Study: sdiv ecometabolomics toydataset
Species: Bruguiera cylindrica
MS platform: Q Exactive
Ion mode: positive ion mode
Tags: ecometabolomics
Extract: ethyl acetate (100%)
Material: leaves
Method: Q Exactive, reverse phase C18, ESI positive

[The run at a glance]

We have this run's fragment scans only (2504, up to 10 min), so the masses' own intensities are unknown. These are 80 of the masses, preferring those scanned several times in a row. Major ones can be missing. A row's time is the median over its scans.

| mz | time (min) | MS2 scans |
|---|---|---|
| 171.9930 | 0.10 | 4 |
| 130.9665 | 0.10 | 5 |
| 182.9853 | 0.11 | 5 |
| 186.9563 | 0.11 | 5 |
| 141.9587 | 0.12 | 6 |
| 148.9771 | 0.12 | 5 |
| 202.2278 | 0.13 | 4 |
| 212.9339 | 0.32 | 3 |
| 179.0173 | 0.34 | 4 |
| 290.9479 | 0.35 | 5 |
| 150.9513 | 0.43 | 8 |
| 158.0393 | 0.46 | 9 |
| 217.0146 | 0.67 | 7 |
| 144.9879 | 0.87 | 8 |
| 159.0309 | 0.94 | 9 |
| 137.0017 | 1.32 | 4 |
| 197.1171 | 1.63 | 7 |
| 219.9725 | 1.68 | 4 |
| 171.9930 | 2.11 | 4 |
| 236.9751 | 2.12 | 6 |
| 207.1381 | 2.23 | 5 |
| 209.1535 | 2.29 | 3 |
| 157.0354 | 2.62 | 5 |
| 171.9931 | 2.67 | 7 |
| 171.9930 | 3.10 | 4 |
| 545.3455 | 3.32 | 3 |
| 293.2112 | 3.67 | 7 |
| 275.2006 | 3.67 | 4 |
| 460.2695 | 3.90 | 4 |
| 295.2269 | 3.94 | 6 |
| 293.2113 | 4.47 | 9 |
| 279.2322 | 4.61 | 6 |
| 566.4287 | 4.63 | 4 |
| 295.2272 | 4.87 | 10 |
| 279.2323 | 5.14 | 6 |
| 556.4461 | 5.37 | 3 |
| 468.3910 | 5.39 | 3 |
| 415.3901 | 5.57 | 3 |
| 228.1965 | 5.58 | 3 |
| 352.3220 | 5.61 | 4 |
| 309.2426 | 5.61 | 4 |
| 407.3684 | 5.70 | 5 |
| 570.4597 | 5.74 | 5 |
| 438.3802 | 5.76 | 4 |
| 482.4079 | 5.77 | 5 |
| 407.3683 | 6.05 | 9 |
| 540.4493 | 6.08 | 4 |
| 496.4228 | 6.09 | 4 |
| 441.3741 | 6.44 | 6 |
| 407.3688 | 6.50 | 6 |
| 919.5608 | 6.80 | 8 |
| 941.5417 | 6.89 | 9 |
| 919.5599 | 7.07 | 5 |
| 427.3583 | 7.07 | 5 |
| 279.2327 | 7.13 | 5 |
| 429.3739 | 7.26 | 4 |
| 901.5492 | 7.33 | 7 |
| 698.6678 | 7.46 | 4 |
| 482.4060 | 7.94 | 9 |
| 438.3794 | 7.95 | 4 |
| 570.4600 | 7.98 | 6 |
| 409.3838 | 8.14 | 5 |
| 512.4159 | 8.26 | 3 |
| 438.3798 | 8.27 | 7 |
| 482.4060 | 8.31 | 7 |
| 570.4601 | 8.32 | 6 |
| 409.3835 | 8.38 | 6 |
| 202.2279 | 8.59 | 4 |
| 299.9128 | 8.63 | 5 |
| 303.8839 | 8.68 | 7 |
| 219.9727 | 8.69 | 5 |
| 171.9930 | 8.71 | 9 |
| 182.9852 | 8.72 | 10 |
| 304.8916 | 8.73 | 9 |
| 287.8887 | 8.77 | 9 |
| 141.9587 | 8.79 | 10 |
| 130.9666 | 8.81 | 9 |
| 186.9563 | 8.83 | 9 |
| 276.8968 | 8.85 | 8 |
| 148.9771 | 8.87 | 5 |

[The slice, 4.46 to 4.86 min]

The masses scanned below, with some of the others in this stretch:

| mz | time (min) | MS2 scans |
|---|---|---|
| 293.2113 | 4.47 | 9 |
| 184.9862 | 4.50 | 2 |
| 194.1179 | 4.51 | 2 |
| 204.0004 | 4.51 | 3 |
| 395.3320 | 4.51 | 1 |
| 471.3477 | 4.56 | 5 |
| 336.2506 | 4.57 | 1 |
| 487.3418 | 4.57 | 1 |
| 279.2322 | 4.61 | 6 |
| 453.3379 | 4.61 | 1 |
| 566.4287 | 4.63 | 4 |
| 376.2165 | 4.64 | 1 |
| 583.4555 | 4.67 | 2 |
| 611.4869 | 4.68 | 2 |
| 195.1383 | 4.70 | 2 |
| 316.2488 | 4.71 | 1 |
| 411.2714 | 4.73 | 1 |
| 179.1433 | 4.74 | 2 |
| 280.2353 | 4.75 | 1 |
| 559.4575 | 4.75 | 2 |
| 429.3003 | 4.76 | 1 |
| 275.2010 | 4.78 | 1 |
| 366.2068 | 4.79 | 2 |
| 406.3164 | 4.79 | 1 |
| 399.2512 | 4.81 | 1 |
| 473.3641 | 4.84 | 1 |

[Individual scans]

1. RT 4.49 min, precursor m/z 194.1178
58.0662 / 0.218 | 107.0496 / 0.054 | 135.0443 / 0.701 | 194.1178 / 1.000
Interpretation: C11H16NO2+; most likely C11H16NO2 as [M]+. No structure assigned.
Ranked candidates for C11H16NO2 [M]+: (4-carboxyphenyl)methyl-trimethylazanium, C[N+](C)(C)Cc1ccc(C(=O)O)cc1, p=0.57; (3-carboxyphenyl)methyl-trimethylazanium, C[N+](C)(C)Cc1cccc(C(=O)O)c1, p=0.06; none of these, p=0.37
Fragment ions: 58.0662 C3H8N+; 107.0496 C7H7O+ loss of C4H9NO; 135.0443 C8H7O2+ loss of C3H9N; 194.1178 C11H16NO2+ precursor

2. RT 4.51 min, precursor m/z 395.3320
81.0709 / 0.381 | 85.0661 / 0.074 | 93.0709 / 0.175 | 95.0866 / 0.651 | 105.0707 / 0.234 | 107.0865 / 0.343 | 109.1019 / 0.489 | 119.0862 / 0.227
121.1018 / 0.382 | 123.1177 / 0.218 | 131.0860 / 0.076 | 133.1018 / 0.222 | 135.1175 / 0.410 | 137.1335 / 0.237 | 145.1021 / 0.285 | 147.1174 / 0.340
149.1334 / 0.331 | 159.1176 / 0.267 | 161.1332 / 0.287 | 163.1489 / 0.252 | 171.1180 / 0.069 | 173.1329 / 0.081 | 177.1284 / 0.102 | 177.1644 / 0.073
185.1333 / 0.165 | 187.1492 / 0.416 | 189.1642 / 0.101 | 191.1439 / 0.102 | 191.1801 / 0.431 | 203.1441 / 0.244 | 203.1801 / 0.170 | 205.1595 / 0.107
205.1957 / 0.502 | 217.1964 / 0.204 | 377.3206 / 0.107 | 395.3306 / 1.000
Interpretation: Level 3: related to the [M+H-H2O]+ ion of Allobetulin, CC1(C)CCC23CCC4(C)C(CCC5C6(C)CCC(O)C(C)(C)C6CCC54C)C2C1OC3, with -C2H6 (-30.0470 Da). Ion formula C28H43O+. The formula is firmer than the structure.
Fragment ions: 81.0709 C6H9+; 93.0709 C7H9+; 95.0866 C7H11+; 105.0707 C8H9+; 107.0865 C8H11+; 109.1019 C8H13+; 119.0862 C9H11+; 123.1177 C9H15+; 131.0860 C10H11+; 133.1018 C10H13+; 135.1175 C10H15+; 137.1335 C10H17+; 145.1021 C11H13+; 147.1174 C11H15+; 149.1334 C11H17+; 159.1176 C12H15+; 161.1332 C12H17+; 163.1489 C12H19+; 171.1180 C13H15+; 173.1329 C13H17+; 177.1644 C13H21+; 185.1333 C14H17+; 187.1492 C14H19+; 189.1642 C14H21+; 191.1439 C13H19O+; 191.1801 C14H23+; 203.1441 C14H19O+; 203.1801 C15H23+; 205.1595 C14H21O+; 205.1957 C15H25+; 217.1964 C16H25+; 377.3206 C28H41+ loss of H2O; 395.3306 C28H43O+ precursor

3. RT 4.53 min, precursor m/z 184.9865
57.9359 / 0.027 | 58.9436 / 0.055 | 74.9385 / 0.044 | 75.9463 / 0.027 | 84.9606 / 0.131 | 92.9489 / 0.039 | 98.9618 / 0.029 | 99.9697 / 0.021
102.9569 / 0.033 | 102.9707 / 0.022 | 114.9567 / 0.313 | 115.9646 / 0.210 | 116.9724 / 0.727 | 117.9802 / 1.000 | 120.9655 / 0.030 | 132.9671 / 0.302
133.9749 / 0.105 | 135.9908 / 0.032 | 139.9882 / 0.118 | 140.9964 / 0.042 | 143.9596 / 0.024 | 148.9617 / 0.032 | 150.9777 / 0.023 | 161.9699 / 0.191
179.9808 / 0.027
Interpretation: Reads as inorganic or metal-containing ion.

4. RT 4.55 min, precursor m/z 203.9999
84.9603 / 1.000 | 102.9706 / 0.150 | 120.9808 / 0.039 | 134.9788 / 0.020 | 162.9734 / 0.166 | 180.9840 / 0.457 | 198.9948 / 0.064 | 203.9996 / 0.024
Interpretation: Reads as inorganic or metal-containing ion.

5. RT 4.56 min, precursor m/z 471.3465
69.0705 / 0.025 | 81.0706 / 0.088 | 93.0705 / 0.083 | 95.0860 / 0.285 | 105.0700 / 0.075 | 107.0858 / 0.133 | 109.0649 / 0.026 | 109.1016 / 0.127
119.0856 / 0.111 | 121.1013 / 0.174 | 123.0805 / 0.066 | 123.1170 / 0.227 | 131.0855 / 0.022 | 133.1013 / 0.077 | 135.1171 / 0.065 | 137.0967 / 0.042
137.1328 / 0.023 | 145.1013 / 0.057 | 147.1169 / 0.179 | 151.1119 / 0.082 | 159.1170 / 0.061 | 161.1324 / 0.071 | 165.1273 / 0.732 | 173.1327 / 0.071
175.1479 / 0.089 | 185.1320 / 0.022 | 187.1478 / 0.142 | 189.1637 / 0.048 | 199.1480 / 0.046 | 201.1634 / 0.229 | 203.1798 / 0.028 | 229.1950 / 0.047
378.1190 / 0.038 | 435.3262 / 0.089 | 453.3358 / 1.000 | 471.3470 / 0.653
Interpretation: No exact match. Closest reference: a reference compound, CC(=CCCC(C)C1CCC2(C)C3=CCC4C(C)(C)C(=O)CCC4(C)C3CCC12C)C(=O)O ([M+H]+ 455.3520), shifted by +15.9949 (+O). So [M+H]+ of C30H46O4. Likely change: an extra oxygen (hydroxylated or oxidized form). The scaffold is a hypothesis.
Fragment ions: 69.0705 C5H9+; 81.0706 C6H9+; 93.0705 C7H9+; 95.0860 C7H11+; 105.0700 C8H9+; 107.0858 C8H11+; 109.0649 C7H9O+; 109.1016 C8H13+; 119.0856 C9H11+; 123.0805 C8H11O+; 123.1170 C9H15+; 131.0855 C10H11+; 133.1013 C10H13+; 135.1171 C10H15+; 137.0967 C9H13O+; 137.1328 C10H17+; 145.1013 C11H13+; 147.1169 C11H15+; 151.1119 C10H15O+; 159.1170 C12H15+; 161.1324 C12H17+; 165.1273 C11H17O+; 173.1327 C13H17+; 175.1479 C13H19+; 187.1478 C14H19+; 189.1637 C14H21+; 199.1480 C15H19+; 201.1634 C15H21+; 203.1798 C15H23+; 453.3358 C30H45O3+ loss of H2O; 471.3470 C30H47O4+ precursor

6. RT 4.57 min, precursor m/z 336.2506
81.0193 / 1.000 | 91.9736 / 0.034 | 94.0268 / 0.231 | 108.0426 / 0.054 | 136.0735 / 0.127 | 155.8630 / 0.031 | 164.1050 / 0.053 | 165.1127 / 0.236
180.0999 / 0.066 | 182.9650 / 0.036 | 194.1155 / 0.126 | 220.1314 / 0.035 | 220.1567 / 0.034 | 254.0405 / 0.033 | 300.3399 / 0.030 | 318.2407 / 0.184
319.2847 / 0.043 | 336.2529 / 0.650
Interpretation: C18H35NNaO3+; most likely C18H35NO3 as [M+Na]+. No structure assigned.
Fragment ions: 94.0268 C3H5NNaO+; 108.0426 C4H7NNaO+; 136.0735 C6H11NNaO+; 164.1050 C8H15NNaO+; 180.0999 C8H15NNaO2+; 194.1155 C9H17NNaO2+; 318.2407 C18H33NNaO2+ loss of H2O; 336.2529 C18H35NNaO3+ precursor

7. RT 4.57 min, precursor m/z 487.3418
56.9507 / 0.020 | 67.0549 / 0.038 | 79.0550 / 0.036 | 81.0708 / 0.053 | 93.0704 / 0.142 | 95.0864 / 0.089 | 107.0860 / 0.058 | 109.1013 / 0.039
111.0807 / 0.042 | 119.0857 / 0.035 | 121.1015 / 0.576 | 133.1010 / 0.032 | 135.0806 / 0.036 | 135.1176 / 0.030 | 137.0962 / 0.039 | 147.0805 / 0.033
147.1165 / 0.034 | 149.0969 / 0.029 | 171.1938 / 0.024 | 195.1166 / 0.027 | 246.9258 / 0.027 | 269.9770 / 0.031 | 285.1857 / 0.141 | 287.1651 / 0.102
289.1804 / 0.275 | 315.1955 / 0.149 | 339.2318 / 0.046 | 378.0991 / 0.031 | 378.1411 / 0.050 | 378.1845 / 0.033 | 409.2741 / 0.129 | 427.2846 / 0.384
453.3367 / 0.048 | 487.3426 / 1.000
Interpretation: Composition C30H47O5+; not identified further.
Fragment ions: 67.0549 C5H7+; 79.0550 C6H7+; 81.0708 C6H9+; 93.0704 C7H9+; 95.0864 C7H11+; 107.0860 C8H11+; 109.1013 C8H13+; 111.0807 C7H11O+; 119.0857 C9H11+; 133.1010 C10H13+; 135.0806 C9H11O+; 135.1176 C10H15+; 137.0962 C9H13O+; 147.0805 C10H11O+; 147.1165 C11H15+; 149.0969 C10H13O+; 195.1166 C15H15+; 285.1857 C19H25O2+; 287.1651 C18H23O3+; 289.1804 C18H25O3+; 315.1955 C20H27O3+; 339.2318 C23H31O2+; 409.2741 C27H37O3+; 427.2846 C27H39O4+ loss of C3H8O; 487.3426 C30H47O5+ precursor

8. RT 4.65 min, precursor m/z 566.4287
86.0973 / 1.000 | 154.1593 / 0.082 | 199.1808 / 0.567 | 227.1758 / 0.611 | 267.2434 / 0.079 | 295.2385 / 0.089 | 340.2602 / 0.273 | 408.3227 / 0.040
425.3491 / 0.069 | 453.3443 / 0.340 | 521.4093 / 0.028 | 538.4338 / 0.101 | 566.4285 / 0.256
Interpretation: C30H56N5O5+; most likely C30H55N5O5 as [M+H]+. No structure assigned.
Ranked candidates for C30H55N5O5 [M+H]+: CC(C)CC1NC(=O)C(CC(C)C)NC(=O)C(CC(C)C)NC(=O)C(CC(C)C)NC(=O)C(CC(C)C)NC1=O, p=0.19; Viscumamide, CCC(C)C1NC(=O)C(CC(C)C)NC(=O)C(C(C)CC)NC(=O)C(CC(C)C)NC(=O)C(CC(C)C)NC1=O, p=0.13; Clavatustide C, CCC(C)C1NC(=O)C(CC(C)C)NC(=O)C(CC(C)C)NC(=O)C(CC(C)C)NC(=O)C(C(C)CC)NC1=O, p=0.07; Cyclo-(L-Ile-Leu-Leu-Leu-Leu), CCC(C)C1NC(=O)C(CC(C)C)NC(=O)C(CC(C)C)NC(=O)C(CC(C)C)NC(=O)C(CC(C)C)NC1=O, p=0.07; none of these, p=0.54
Fragment ions: 86.0973 C5H12N+; 154.1593 C10H20N+; 199.1808 C11H23N2O+; 227.1758 C12H23N2O2+; 267.2434 C16H31N2O+; 295.2385 C17H31N2O2+; 340.2602 C18H34N3O3+; 425.3491 C23H45N4O3+; 453.3443 C24H45N4O4+; 538.4338 C29H56N5O4+ loss of CO; 566.4285 C30H56N5O5+ precursor

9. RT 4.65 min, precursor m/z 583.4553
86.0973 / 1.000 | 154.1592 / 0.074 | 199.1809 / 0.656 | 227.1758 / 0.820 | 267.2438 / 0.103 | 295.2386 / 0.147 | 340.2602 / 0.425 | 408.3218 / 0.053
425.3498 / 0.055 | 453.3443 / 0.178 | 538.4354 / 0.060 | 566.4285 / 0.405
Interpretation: Comes out with scan 8, and the two masses fit one molecule, C30H55N5O5, as [M+H]+ there and [M+NH4]+ here. So this ion is probably C30H59N6O5+.
Ranked candidates for C30H55N5O5 [M+NH4]+: Viscumamide, CCC(C)C1NC(=O)C(CC(C)C)NC(=O)C(C(C)CC)NC(=O)C(CC(C)C)NC(=O)C(CC(C)C)NC1=O, p=0.15; CC(C)CC1NC(=O)C(CC(C)C)NC(=O)C(CC(C)C)NC(=O)C(CC(C)C)NC(=O)C(CC(C)C)NC1=O, p=0.05; none of these, p=0.80
Fragment ions: 86.0973 C5H12N+; 154.1592 C10H20N+; 199.1809 C11H23N2O+; 227.1758 C12H23N2O2+; 267.2438 C16H31N2O+; 295.2386 C17H31N2O2+; 340.2602 C18H34N3O3+; 425.3498 C23H45N4O3+; 453.3443 C24H45N4O4+; 538.4354 C29H56N5O4+ loss of CH3NO; 566.4285 C30H56N5O5+ loss of NH3

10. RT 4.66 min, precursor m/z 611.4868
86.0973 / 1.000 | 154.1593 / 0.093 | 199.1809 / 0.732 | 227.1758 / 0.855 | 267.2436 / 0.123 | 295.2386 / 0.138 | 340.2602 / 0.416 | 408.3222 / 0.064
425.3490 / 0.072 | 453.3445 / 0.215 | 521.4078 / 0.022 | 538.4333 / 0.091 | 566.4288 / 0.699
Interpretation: Losses from the precursor: C2H7N to 566.4288. Low-mass fragments fit 154.1593 C10H20N+, 86.0973 C5H12N+.

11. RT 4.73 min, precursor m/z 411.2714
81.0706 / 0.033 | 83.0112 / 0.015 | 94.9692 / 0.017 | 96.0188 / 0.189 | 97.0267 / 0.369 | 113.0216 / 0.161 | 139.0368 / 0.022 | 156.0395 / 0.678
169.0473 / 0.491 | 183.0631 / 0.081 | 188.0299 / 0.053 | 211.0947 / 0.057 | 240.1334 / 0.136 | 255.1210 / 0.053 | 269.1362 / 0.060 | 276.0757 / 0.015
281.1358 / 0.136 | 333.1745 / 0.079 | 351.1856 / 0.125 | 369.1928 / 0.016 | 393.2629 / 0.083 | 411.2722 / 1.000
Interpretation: C21H40NaO6+; most likely C21H40O6 as [M+Na]+. No structure assigned.
Fragment ions: 81.0706 C6H9+; 97.0267 C3H6NaO2+; 113.0216 C3H6NaO3+; 169.0473 C6H10NaO4+; 183.0631 C7H12NaO4+; 211.0947 C9H16NaO4+; 255.1210 C11H20NaO5+; 269.1362 C12H22NaO5+; 281.1358 C13H22NaO5+; 393.2629 C21H38NaO5+ loss of H2O; 411.2722 C21H40NaO6+ precursor

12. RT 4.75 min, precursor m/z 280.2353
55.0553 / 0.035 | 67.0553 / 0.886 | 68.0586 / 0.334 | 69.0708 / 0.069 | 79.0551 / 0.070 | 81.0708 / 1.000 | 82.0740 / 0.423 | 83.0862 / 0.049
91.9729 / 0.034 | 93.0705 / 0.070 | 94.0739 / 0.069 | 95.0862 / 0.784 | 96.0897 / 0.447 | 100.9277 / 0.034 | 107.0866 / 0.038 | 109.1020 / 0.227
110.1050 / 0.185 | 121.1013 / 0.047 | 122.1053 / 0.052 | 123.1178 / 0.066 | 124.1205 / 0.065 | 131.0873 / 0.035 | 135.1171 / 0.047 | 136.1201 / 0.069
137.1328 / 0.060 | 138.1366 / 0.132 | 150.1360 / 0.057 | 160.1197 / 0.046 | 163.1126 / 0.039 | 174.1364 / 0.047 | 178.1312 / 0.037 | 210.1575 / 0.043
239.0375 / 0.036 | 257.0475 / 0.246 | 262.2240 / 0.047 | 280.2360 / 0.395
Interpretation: Composition C18H31O2+; not identified further. What was isolated is the M+1 isotope of that ion.

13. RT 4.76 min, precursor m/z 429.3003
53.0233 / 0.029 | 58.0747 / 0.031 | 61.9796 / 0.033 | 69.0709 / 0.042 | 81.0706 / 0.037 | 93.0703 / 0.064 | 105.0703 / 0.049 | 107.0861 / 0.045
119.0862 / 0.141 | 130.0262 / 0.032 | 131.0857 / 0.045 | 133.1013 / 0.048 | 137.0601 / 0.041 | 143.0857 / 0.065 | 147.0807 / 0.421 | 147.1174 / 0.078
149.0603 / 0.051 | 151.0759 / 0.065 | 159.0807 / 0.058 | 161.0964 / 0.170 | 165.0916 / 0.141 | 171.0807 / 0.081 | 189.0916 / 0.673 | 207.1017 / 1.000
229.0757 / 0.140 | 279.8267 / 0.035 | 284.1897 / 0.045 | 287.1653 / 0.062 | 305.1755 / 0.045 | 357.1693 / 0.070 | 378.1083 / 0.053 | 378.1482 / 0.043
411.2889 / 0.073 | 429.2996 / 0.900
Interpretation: Composition C27H41O4+; not identified further.
Fragment ions: 69.0709 C5H9+; 93.0703 C7H9+; 105.0703 C8H9+; 107.0861 C8H11+; 119.0862 C9H11+; 131.0857 C10H11+; 133.1013 C10H13+; 137.0601 C8H9O2+; 143.0857 C11H11+; 147.0807 C10H11O+; 147.1174 C11H15+; 149.0603 C9H9O2+; 151.0759 C9H11O2+; 159.0807 C11H11O+; 161.0964 C11H13O+; 165.0916 C10H13O2+; 171.0807 C12H11O+; 189.0916 C12H13O2+; 207.1017 C12H15O3+; 287.1653 C18H23O3+; 305.1755 C18H25O4+; 411.2889 C27H39O3+ loss of H2O; 429.2996 C27H41O4+ precursor

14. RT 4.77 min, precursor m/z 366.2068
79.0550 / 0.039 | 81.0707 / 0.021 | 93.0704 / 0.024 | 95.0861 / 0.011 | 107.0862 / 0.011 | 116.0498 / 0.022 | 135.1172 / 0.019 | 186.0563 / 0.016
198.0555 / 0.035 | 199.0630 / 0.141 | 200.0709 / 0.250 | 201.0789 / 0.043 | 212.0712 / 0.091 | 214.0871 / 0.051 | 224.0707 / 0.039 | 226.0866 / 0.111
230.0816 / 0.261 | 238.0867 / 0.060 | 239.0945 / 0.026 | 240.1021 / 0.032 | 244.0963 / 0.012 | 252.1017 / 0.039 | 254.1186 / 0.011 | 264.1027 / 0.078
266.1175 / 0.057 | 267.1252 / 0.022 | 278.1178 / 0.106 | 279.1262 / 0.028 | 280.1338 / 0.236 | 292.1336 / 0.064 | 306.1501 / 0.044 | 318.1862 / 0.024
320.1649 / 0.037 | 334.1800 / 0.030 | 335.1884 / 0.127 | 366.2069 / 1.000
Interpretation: Composition C23H28NO3+; not identified further.
Fragment ions: 79.0550 C6H7+; 81.0707 C6H9+; 93.0704 C7H9+; 95.0861 C7H11+; 107.0862 C8H11+; 116.0498 C8H6N+; 135.1172 C10H15+; 186.0563 C11H8NO2+; 198.0555 C12H8NO2+; 199.0630 C12H9NO2+•; 200.0709 C12H10NO2+; 201.0789 C12H11NO2+•; 212.0712 C13H10NO2+; 214.0871 C13H12NO2+; 224.0707 C14H10NO2+; 226.0866 C14H12NO2+; 230.0816 C13H12NO3+; 238.0867 C15H12NO2+; 239.0945 C15H13NO2+•; 240.1021 C15H14NO2+; 252.1017 C16H14NO2+; 254.1186 C16H16NO2+; 264.1027 C17H14NO2+; 266.1175 C17H16NO2+; 278.1178 C18H16NO2+ loss of C5H12O; 279.1262 C18H17NO2+•; 280.1338 C18H18NO2+ loss of C5H10O; 292.1336 C19H18NO2+ loss of C4H10O; 306.1501 C20H20NO2+ loss of C3H8O; 318.1862 C22H24NO+ loss of CH4O2; 320.1649 C21H22NO2+ loss of C2H6O; 334.1800 C22H24NO2+ loss of CH4O; 335.1884 C22H25NO2+•; 366.2069 C23H28NO3+ precursor

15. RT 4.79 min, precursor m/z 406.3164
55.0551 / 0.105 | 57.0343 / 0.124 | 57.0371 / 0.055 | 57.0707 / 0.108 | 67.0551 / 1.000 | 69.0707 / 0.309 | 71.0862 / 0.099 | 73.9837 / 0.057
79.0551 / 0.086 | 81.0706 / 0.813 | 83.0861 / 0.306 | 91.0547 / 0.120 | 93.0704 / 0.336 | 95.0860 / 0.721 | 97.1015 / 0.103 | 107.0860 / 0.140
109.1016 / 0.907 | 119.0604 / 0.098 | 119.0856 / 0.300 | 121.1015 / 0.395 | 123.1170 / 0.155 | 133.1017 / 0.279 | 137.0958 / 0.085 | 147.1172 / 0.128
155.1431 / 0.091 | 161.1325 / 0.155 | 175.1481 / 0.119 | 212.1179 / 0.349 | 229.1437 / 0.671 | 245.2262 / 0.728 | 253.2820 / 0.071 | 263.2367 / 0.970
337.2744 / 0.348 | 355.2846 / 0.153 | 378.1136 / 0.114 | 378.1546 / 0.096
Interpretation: Appears at about the same time as scan 11, and together they fit one molecule, C21H40O6, as [M+Na]+ there and [M+NH4]+ here. The ion is then C21H44NO6+.
Fragment ions: 55.0551 C4H7+; 57.0343 C3H5O+; 57.0707 C4H9+; 67.0551 C5H7+; 69.0707 C5H9+; 71.0862 C5H11+; 79.0551 C6H7+; 81.0706 C6H9+; 83.0861 C6H11+; 91.0547 C7H7+; 93.0704 C7H9+; 95.0860 C7H11+; 97.1015 C7H13+; 107.0860 C8H11+; 109.1016 C8H13+; 119.0856 C9H11+; 123.1170 C9H15+; 133.1017 C10H13+; 137.0958 C9H13O+; 147.1172 C11H15+; 155.1431 C10H19O+; 161.1325 C12H17+; 175.1481 C13H19+; 245.2262 C18H29+; 263.2367 C18H31O+

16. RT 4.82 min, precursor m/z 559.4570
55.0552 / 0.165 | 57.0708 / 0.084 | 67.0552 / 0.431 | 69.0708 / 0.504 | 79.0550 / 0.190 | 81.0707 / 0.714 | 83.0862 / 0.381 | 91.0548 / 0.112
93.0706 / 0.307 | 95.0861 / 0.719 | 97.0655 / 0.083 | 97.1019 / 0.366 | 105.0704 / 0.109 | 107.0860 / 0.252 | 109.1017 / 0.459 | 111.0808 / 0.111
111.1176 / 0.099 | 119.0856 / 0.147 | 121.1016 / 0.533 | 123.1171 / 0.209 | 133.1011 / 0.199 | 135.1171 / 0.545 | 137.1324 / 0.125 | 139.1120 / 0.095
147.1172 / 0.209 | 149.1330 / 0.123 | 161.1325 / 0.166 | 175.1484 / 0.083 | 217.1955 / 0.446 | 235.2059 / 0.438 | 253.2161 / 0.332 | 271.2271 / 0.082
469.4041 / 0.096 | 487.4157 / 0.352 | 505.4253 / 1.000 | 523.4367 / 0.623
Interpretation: C32H63O7+; most likely C32H62O7 as [M+H]+. No structure assigned. Class: Fatty Acyls.
Ranked candidates for C32H62O7 [M+H]+: O=C(O)CCCCCCCCC(O)CCCCCCOC(=O)CCCCCCCCC(O)CCCCCCO, p=0.10; O=C(O)CCCCCCCCC(CCCCCCO)OC(=O)CCCCCCCCC(O)CCCCCCO, p=0.06; none of these, p=0.84
Fragment ions: 55.0552 C4H7+; 57.0708 C4H9+; 67.0552 C5H7+; 69.0708 C5H9+; 79.0550 C6H7+; 81.0707 C6H9+; 83.0862 C6H11+; 91.0548 C7H7+; 93.0706 C7H9+; 95.0861 C7H11+; 97.0655 C6H9O+; 97.1019 C7H13+; 105.0704 C8H9+; 107.0860 C8H11+; 109.1017 C8H13+; 111.0808 C7H11O+; 111.1176 C8H15+; 119.0856 C9H11+; 123.1171 C9H15+; 133.1011 C10H13+; 135.1171 C10H15+; 137.1324 C10H17+; 139.1120 C9H15O+; 147.1172 C11H15+; 149.1330 C11H17+; 161.1325 C12H17+; 175.1484 C13H19+; 217.1955 C16H25+; 235.2059 C16H27O+; 253.2161 C16H29O2+; 271.2271 C16H31O3+; 469.4041 C32H53O2+; 487.4157 C32H55O3+; 505.4253 C32H57O4+ loss of 3 H2O; 523.4367 C32H59O5+ loss of 2 H2O

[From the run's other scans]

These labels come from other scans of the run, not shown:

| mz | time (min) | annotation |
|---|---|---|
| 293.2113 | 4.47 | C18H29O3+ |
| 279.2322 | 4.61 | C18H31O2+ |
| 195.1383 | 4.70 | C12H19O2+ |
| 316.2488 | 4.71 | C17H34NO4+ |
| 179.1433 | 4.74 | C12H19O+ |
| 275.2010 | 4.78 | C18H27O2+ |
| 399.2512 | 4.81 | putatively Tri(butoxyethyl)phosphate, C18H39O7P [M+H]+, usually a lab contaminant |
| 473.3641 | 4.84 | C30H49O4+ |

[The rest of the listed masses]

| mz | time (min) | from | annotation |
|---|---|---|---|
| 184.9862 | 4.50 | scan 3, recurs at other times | probably an inorganic or metal-containing ion (perhaps background, or a peak's tail) |
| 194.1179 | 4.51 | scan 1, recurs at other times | probably C11H16NO2 [M]+ (perhaps background, or a peak's tail) |
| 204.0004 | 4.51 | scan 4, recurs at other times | probably an inorganic or metal-containing ion (perhaps background, or a peak's tail) |
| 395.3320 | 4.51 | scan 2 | C28H43O+ |
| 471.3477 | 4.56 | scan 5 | probably C30H46O4 [M+H]+ |
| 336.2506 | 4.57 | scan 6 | probably C18H35NO3 [M+Na]+ |
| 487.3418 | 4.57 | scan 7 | C30H47O5+ |
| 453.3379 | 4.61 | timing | probably [M+H-H2O]+ of the molecule that gives 471.3477 (C30H46O4) |
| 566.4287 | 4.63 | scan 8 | probably C30H55N5O5 [M+H]+ |
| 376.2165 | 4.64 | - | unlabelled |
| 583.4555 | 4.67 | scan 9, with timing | probably [M+NH4]+ of the molecule that gives 566.4287 (C30H55N5O5) |
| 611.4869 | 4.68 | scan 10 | unlabelled |
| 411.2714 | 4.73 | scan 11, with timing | probably [M+Na]+ of the molecule that gives 406.3164 (C21H40O6) |
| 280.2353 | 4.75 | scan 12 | perhaps an isotope peak of C18H31O2+ |
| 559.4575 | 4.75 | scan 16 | probably C32H62O7 [M+H]+ |
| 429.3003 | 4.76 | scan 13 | C27H41O4+ |
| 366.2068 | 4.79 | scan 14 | C23H28NO3+ |
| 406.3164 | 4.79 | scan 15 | probably C21H40O6 [M+NH4]+ |

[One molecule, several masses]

- At 4.56 min, 2 masses probably come from one molecule, C30H46O4: 471.3477 [M+H]+ and 453.3379 [M+H-H2O]+.
- At 4.63 min, 2 masses probably come from one molecule, C30H55N5O5: 566.4287 [M+H]+ and 583.4555 [M+NH4]+.
- At 4.79 min, 2 masses probably come from one molecule, C21H40O6: 406.3164 [M+NH4]+ and 411.2714 [M+Na]+.